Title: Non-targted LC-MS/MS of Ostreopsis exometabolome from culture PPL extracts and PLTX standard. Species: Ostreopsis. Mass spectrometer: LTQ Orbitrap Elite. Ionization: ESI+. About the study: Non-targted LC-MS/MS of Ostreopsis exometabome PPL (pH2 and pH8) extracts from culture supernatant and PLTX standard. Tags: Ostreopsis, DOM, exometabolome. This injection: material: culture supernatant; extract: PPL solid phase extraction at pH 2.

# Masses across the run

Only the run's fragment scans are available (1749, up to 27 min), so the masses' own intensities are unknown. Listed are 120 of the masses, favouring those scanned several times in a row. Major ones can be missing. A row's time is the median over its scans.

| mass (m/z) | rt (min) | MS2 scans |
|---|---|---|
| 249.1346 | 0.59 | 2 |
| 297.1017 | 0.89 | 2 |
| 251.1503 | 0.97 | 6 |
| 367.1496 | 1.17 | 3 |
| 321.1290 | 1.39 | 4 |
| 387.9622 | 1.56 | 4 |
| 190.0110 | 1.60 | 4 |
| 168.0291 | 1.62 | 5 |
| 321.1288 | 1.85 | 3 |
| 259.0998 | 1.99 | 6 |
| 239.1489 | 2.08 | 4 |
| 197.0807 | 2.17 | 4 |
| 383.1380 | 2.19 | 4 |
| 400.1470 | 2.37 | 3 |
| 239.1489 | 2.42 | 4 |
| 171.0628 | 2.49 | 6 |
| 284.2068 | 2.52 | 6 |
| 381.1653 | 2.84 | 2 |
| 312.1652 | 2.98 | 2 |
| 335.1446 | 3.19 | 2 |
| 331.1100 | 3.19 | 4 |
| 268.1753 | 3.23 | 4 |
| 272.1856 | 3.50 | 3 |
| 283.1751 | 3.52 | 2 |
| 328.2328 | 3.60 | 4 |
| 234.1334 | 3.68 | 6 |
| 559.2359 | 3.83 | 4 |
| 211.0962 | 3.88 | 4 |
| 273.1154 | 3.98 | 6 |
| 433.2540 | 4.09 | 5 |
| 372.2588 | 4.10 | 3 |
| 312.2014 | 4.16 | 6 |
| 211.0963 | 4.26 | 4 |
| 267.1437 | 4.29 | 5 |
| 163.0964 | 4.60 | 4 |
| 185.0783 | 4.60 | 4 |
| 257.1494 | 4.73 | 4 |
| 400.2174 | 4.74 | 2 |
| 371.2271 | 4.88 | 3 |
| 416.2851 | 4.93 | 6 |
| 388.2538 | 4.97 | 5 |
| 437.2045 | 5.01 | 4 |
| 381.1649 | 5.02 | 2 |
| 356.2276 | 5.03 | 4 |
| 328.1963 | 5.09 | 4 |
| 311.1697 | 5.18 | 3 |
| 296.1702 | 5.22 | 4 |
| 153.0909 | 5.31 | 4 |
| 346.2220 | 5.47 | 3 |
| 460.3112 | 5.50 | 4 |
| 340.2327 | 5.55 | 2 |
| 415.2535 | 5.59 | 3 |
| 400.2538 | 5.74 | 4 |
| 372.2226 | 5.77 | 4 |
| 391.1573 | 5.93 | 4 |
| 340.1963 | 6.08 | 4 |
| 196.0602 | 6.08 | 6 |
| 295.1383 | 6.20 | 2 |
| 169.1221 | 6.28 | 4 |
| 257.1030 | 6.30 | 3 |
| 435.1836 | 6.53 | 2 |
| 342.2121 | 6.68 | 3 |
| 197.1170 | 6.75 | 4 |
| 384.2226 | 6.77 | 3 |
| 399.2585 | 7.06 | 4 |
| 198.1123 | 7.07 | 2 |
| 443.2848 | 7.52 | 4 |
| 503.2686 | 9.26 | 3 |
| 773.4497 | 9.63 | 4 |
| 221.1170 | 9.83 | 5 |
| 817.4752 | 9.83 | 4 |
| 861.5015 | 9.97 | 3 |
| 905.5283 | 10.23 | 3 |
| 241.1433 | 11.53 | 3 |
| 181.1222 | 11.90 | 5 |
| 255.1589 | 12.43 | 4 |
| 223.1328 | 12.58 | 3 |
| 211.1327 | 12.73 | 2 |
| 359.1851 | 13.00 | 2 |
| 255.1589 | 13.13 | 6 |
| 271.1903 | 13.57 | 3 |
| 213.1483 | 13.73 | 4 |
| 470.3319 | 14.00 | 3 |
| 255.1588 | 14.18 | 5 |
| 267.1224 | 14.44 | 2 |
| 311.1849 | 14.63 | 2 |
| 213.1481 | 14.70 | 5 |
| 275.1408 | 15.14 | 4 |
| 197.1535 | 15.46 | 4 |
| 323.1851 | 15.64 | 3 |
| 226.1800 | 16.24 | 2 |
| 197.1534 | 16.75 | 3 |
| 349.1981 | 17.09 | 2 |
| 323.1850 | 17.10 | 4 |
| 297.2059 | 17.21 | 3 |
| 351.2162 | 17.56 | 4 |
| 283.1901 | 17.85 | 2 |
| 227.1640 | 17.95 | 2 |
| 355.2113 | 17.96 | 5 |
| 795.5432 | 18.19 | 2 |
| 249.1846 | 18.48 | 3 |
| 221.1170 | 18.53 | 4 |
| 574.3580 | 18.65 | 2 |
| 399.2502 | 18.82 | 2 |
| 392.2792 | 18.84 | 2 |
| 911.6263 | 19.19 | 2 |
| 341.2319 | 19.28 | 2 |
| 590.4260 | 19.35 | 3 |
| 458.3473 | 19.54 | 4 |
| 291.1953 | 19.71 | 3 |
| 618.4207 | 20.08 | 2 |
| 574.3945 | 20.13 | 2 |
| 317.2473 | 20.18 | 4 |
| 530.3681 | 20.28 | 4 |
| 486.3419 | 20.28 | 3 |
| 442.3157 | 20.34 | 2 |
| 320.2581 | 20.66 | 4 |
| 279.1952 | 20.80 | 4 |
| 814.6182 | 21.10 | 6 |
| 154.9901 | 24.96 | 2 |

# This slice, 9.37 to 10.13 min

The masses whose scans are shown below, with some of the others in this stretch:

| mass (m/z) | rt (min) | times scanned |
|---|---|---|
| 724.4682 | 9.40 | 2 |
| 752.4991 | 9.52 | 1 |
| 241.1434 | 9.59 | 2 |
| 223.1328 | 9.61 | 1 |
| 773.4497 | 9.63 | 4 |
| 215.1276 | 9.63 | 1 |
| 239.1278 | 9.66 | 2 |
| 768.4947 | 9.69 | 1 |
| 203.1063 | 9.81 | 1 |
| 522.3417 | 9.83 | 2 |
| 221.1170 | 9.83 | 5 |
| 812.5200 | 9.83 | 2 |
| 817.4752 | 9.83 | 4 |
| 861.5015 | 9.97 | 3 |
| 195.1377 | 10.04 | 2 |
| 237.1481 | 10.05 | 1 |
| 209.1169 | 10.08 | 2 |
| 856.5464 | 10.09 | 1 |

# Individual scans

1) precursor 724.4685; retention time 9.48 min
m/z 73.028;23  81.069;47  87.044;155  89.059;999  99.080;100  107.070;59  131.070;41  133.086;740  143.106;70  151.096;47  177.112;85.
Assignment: Tentative composition C32H70NO16+. Confidence 0.59.
Fragment ions:
- 177.112 = C8H17O4+
- 151.096 = C6H15O4+
- 143.106 = C8H15O2+
- 133.086 = C6H13O3+
- 131.070 = C6H11O3+
- 107.070 = C4H11O3+
- 99.080 = C6H11O+
- 89.059 = C4H9O2+
- 87.044 = C4H7O2+
- 81.069 = C6H9+
Structure candidates for C32H66O16 [M+NH4]+, most likely first:
- OCCOCCOCCOCCOCCOCCOCCOCCCCOCCOCCOCCOCCOCCOCCOCCO (in silico) (0.11)
- CCOCCOCCOCCOCCOCCOCCOCCOCCOCCOCCOCCOCCOCCOCCOCCO (0.04)
- none of these (0.85)

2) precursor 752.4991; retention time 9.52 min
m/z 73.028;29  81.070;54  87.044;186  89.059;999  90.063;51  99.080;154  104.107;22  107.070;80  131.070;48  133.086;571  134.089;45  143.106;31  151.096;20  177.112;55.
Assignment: Tentative composition C34H74NO16+. Confidence 0.61.
Fragment ions:
- 177.112 = C8H17O4+
- 133.086 = C6H13O3+
- 131.070 = C6H11O3+
- 107.070 = C4H11O3+
- 99.080 = C6H11O+
- 89.059 = C4H9O2+
- 87.044 = C4H7O2+
- 81.070 = C6H9+
Structure candidates for C34H70O16 [M+NH4]+, most likely first:
- CCCCOCCOCCOCCOCCOCCOCCOCCOCCOCCOCCOCCOCCOCCOCCOCCO (0.05)
- OCCOCCOCCOCCOCCOCCOCCOCCCCCCOCCOCCOCCOCCOCCOCCOCCO (in silico) (0.05)
- none of these (0.90)

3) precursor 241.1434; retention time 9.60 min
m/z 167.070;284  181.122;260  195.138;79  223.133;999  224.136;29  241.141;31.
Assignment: Likely formula C13H20O4 ([M+H]+, ion C13H21O4+). Confidence 0.98.
Fragment ions:
- 241.141 = C13H21O4+ (precursor)
- 223.133 = C13H19O3+ (H2O lost)
- 195.138 = C12H19O2+ (CH2O2 lost)
- 181.122 = C11H17O2+ (C2H4O2 lost)
- 167.070 = C9H11O3+ (C4H10O lost)

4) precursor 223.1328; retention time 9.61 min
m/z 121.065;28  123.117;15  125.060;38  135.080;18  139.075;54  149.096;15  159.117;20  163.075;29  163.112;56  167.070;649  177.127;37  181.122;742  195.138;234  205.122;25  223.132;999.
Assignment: Appears at about the same time as scan 3, and together they fit one molecule, C13H20O4, as [M+H]+ there and [M+H-H2O]+ here. The ion is then C13H19O3+.
Fragment ions:
- 223.132 = C13H19O3+ (precursor)
- 195.138 = C12H19O2+ (CO lost)
- 181.122 = C11H17O2+ (C2H2O lost)
- 177.127 = C12H17O+ (CH2O2 lost)
- 167.070 = C9H11O3+ (C4H8 lost)
- 163.112 = C11H15O+ (C2H4O2 lost)
- 139.075 = C8H11O2+ (C5H8O lost)
- 125.060 = C7H9O2+ (C6H10O lost)

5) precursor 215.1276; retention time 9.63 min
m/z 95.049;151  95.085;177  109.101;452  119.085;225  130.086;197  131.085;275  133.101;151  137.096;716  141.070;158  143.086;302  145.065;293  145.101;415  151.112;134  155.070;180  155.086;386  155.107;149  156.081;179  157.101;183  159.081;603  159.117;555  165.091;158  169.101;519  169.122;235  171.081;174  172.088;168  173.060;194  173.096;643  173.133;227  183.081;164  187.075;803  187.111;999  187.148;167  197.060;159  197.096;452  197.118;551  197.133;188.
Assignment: Composition C11H19O4+; not identified further. Another ion of the same compound would help confirm this.

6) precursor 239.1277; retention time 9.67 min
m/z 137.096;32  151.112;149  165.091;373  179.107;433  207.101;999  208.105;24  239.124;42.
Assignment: Likely formula C13H18O4 ([M+H]+, ion C13H19O4+). Confidence 0.98.
Fragment ions:
- 207.101 = C12H15O3+ (CH4O lost)
- 179.107 = C11H15O2+ (C2H4O2 lost)
- 165.091 = C10H13O2+ (C3H6O2 lost)
- 151.112 = C10H15O+ (C3H4O3 lost)

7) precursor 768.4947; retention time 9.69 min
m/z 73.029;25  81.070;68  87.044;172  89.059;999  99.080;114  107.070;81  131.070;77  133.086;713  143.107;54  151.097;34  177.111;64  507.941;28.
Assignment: Likely formula C34H70O17 ([M+NH4]+, ion C34H74NO17+). Confidence 0.90.
Fragment ions:
- 177.111 = C8H17O4+
- 143.107 = C8H15O2+
- 133.086 = C6H13O3+
- 131.070 = C6H11O3+
- 107.070 = C4H11O3+
- 99.080 = C6H11O+
- 89.059 = C4H9O2+
- 87.044 = C4H7O2+
- 81.070 = C6H9+
Structure candidates for C34H70O17 [M+NH4]+, most likely first:
- CCC(CO)(COCCOCCOCCOCCOCCOCCOCCO)COCCOCCOCCOCCOCCOCCOCCO (in silico) (0.07)
- CCC(COCCOCCOCCOCCO)(COCCOCCOCCOCCOCCO)COCCOCCOCCOCCOCCO (in silico) (0.04)
- none of these (0.89)

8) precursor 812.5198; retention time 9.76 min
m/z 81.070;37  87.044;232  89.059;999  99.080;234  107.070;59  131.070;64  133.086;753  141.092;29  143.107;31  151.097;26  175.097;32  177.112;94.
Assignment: Likely formula C36H74O18 ([M+NH4]+, ion C36H78NO18+). Confidence 0.90. Class: Organooxygen compounds.
Fragment ions:
- 177.112 = C8H17O4+
- 133.086 = C6H13O3+
- 131.070 = C6H11O3+
- 107.070 = C4H11O3+
- 99.080 = C6H11O+
- 89.059 = C4H9O2+
- 87.044 = C4H7O2+

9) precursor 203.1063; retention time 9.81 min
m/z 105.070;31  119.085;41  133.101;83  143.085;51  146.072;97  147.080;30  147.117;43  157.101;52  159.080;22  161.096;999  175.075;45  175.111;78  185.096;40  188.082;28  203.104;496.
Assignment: Composition C13H15O2+; not identified further. Confidence 1.00.
Fragment ions:
- 185.096 = C13H13O+ (H2O lost)
- 175.111 = C12H15O+ (CO lost)
- 175.075 = C11H11O2+ (C2H4 lost)
- 161.096 = C11H13O+ (C2H2O lost)
- 157.101 = C12H13+ (CH2O2 lost)
- 147.117 = C11H15+ (C2O2 lost)
- 143.085 = C11H11+ (C2H4O2 lost)
- 133.101 = C10H13+ (C3H2O2 lost)
- 119.085 = C9H11+ (C4H4O2 lost)

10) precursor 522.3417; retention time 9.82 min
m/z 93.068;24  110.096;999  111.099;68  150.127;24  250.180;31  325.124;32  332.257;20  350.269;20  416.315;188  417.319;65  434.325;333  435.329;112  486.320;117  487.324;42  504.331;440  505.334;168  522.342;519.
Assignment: Tentative composition C29H48NO7+. Confidence 0.70.
Fragment ions:
- 522.342 = C29H48NO7+ (precursor)
- 504.331 = C29H46NO6+ (H2O lost)
- 486.320 = C29H44NO5+ (2 H2O lost)
- 434.325 = C26H44NO4+ (C3H4O3 lost)
- 416.315 = C26H42NO3+ (C3H6O4 lost)
- 110.096 = C7H12N+

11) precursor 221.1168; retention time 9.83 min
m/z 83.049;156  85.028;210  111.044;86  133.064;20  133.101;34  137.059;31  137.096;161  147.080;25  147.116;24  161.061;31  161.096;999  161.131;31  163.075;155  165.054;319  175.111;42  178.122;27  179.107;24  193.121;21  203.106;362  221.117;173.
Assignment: Composition C13H17O3+; not identified further. Confidence 1.00.
Fragment ions:
- 221.117 = C13H17O3+ (precursor)
- 203.106 = C13H15O2+ (H2O lost)
- 175.111 = C12H15O+ (CH2O2 lost)
- 165.054 = C9H9O3+ (C4H8 lost)
- 163.075 = C10H11O2+ (C3H6O lost)
- 161.096 = C11H13O+ (C2H4O2 lost)
- 137.096 = C9H13O+ (C4H4O2 lost)
- 111.044 = C6H7O2+ (C7H10O lost)
- 85.028 = C4H5O2+ (C9H12O lost)
- 83.049 = C5H7O+ (C8H10O2 lost)

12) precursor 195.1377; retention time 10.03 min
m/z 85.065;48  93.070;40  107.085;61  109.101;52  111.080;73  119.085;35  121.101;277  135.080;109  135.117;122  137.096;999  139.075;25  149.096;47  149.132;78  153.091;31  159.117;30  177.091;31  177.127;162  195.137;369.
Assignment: Composition C12H19O2+; not identified further. Confidence 1.00.
Fragment ions:
- 195.137 = C12H19O2+ (precursor)
- 177.127 = C12H17O+ (H2O lost)
- 149.132 = C11H17+ (CH2O2 lost)
- 149.096 = C10H13O+ (C2H6O lost)
- 137.096 = C9H13O+ (C3H6O lost)
- 135.117 = C10H15+ (C2H4O2 lost)
- 135.080 = C9H11O+ (C3H8O lost)
- 121.101 = C9H13+ (C3H6O2 lost)
- 111.080 = C7H11O+ (C5H8O lost)
- 109.101 = C8H13+ (C4H6O2 lost)
- 107.085 = C8H11+ (C4H8O2 lost)
- 93.070 = C7H9+ (C5H10O2 lost)
- 85.065 = C5H9O+ (C7H10O lost)

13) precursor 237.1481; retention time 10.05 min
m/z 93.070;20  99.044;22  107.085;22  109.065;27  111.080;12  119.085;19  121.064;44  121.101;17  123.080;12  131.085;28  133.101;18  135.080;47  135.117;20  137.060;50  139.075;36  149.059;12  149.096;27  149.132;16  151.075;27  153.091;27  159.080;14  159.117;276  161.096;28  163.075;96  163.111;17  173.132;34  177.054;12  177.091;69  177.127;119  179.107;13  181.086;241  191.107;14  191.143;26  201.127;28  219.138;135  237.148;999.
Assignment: Likely formula C14H20O3 ([M+H]+, ion C14H21O3+). Confidence 0.90.
Fragment ions:
- 237.148 = C14H21O3+ (precursor)
- 219.138 = C14H19O2+ (H2O lost)
- 201.127 = C14H17O+ (2 H2O lost)
- 191.143 = C13H19O+ (CH2O2 lost)
- 191.107 = C12H15O2+ (C2H6O lost)
- 181.086 = C10H13O3+ (C4H8 lost)
- 179.107 = C11H15O2+ (C3H6O lost)
- 177.127 = C12H17O+ (C2H4O2 lost)
- 177.091 = C11H13O2+ (C3H8O lost)
- 173.132 = C13H17+ (CH2O2 + H2O lost)
- 163.111 = C11H15O+ (C3H6O2 lost)
- 163.075 = C10H11O2+ (C4H10O lost)
- 161.096 = C11H13O+ (C3H8O2 lost)
- 159.117 = C12H15+ (C2H6O3 lost)
- 159.080 = C11H11O+
- 153.091 = C9H13O2+ (C5H8O lost)
- 151.075 = C9H11O2+ (C5H10O lost)
- 149.132 = C11H17+ (C3H4O3 lost)
- 149.096 = C10H13O+ (C4H8O2 lost)
- 149.059 = C9H9O2+ (C5H12O lost)
- 139.075 = C8H11O2+ (C6H10O lost)
- 137.060 = C8H9O2+ (C6H12O lost)
- 135.117 = C10H15+ (C4H6O3 lost)
- 135.080 = C9H11O+ (C5H10O2 lost)
- 133.101 = C10H13+ (C4H8O3 lost)
- 131.085 = C10H11+ (C4H10O3 lost)
- 123.080 = C8H11O+ (C6H10O2 lost)
- 121.101 = C9H13+ (C5H8O3 lost)
- 121.064 = C8H9O+ (C6H12O2 lost)
- 119.085 = C9H11+ (C5H10O3 lost)
- 111.080 = C7H11O+ (C7H10O2 lost)
- 109.065 = C7H9O+ (C7H12O2 lost)
- 107.085 = C8H11+ (C6H10O3 lost)
- 99.044 = C5H7O2+ (C9H14O lost)
- 93.070 = C7H9+ (C7H12O3 lost)

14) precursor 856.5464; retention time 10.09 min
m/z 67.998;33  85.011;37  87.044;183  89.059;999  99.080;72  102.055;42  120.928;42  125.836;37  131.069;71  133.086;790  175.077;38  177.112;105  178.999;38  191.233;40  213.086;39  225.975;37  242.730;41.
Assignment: Tentative composition C38H82NO19+. Confidence 0.66.
Fragment ions:
- 177.112 = C8H17O4+
- 133.086 = C6H13O3+
- 131.069 = C6H11O3+
- 99.080 = C6H11O+
- 89.059 = C4H9O2+
- 87.044 = C4H7O2+
Structure candidates for C38H78O19 [M+NH4]+, most likely first:
- CCC(CO)(COCCOCCOCCOCCOCCOCCOCCOCCO)COCCOCCOCCOCCOCCOCCOCCOCCO (in silico) (0.08)
- OCCOCCOCCOCCOCCOCCOCCOCCOCCCCOCCOCCOCCOCCOCCOCCOCCOCCOCCO (0.04)
- none of these (0.88)

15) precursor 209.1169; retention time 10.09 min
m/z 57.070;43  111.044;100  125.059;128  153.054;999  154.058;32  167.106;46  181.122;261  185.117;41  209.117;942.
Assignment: Composition C12H17O3+; not identified further. Confidence 1.00.
Fragment ions:
- 209.117 = C12H17O3+ (precursor)
- 181.122 = C11H17O2+ (CO lost)
- 167.106 = C10H15O2+ (C2H2O lost)
- 153.054 = C8H9O3+ (C4H8 lost)
- 125.059 = C7H9O2+ (C5H8O lost)
- 111.044 = C6H7O2+ (C6H10O lost)
- 57.070 = C4H9+ (C8H8O3 lost)

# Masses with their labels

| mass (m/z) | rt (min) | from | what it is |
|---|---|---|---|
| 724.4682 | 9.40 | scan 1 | tentatively C32H70NO16+, in a PEG-type series, so probably a contaminant |
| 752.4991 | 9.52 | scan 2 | tentatively C34H74NO16+ |
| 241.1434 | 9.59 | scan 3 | probably C13H20O4 [M+H]+ |
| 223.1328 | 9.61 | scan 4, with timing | probably [M+H-H2O]+ of the molecule that gives 241.1434 (C13H20O4) |
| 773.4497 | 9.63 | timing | probably [M+Na]+ of the molecule that gives 768.4947 (C34H70O17), in a PEG-type series, so probably a contaminant |
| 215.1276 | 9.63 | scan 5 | probably C11H19O4+ |
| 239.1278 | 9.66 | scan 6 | probably C13H18O4 [M+H]+ |
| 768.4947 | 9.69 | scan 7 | probably C34H70O17 [M+NH4]+, in a PEG-type series, so probably a contaminant |
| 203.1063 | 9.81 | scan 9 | C13H15O2+ |
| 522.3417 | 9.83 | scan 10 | tentatively C29H48NO7+ |
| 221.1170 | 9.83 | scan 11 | C13H17O3+ |
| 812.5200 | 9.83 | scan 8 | probably C36H74O18 [M+NH4]+, in a PEG-type series, so probably a contaminant |
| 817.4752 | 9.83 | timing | probably [M+Na]+ of the molecule that gives 812.5200 (C36H74O18), in a PEG-type series, so probably a contaminant |
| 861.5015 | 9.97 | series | probably an ethoxylated polymer, one of a series 44.026 Da apart in neutral mass |
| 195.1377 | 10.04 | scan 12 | C12H19O2+ |
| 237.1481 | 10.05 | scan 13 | probably C14H20O3 [M+H]+ |
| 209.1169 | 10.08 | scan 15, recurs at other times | C12H17O3+ (perhaps background, or a peak's tail) |
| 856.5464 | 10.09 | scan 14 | tentatively C38H82NO19+, in a PEG-type series, so probably a contaminant |

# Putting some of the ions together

- At 9.59 min, 2 masses probably come from one molecule, C13H20O4: 241.1434 [M+H]+ and 223.1328 [M+H-H2O]+.
- At 9.69 min, 2 masses probably come from one molecule, C34H70O17, in a PEG-type series, so probably a contaminant: 768.4947 [M+NH4]+ and 773.4497 [M+Na]+.
- At 9.83 min, 2 masses probably come from one molecule, C36H74O18, in a PEG-type series, so probably a contaminant: 812.5200 [M+NH4]+ and 817.4752 [M+Na]+.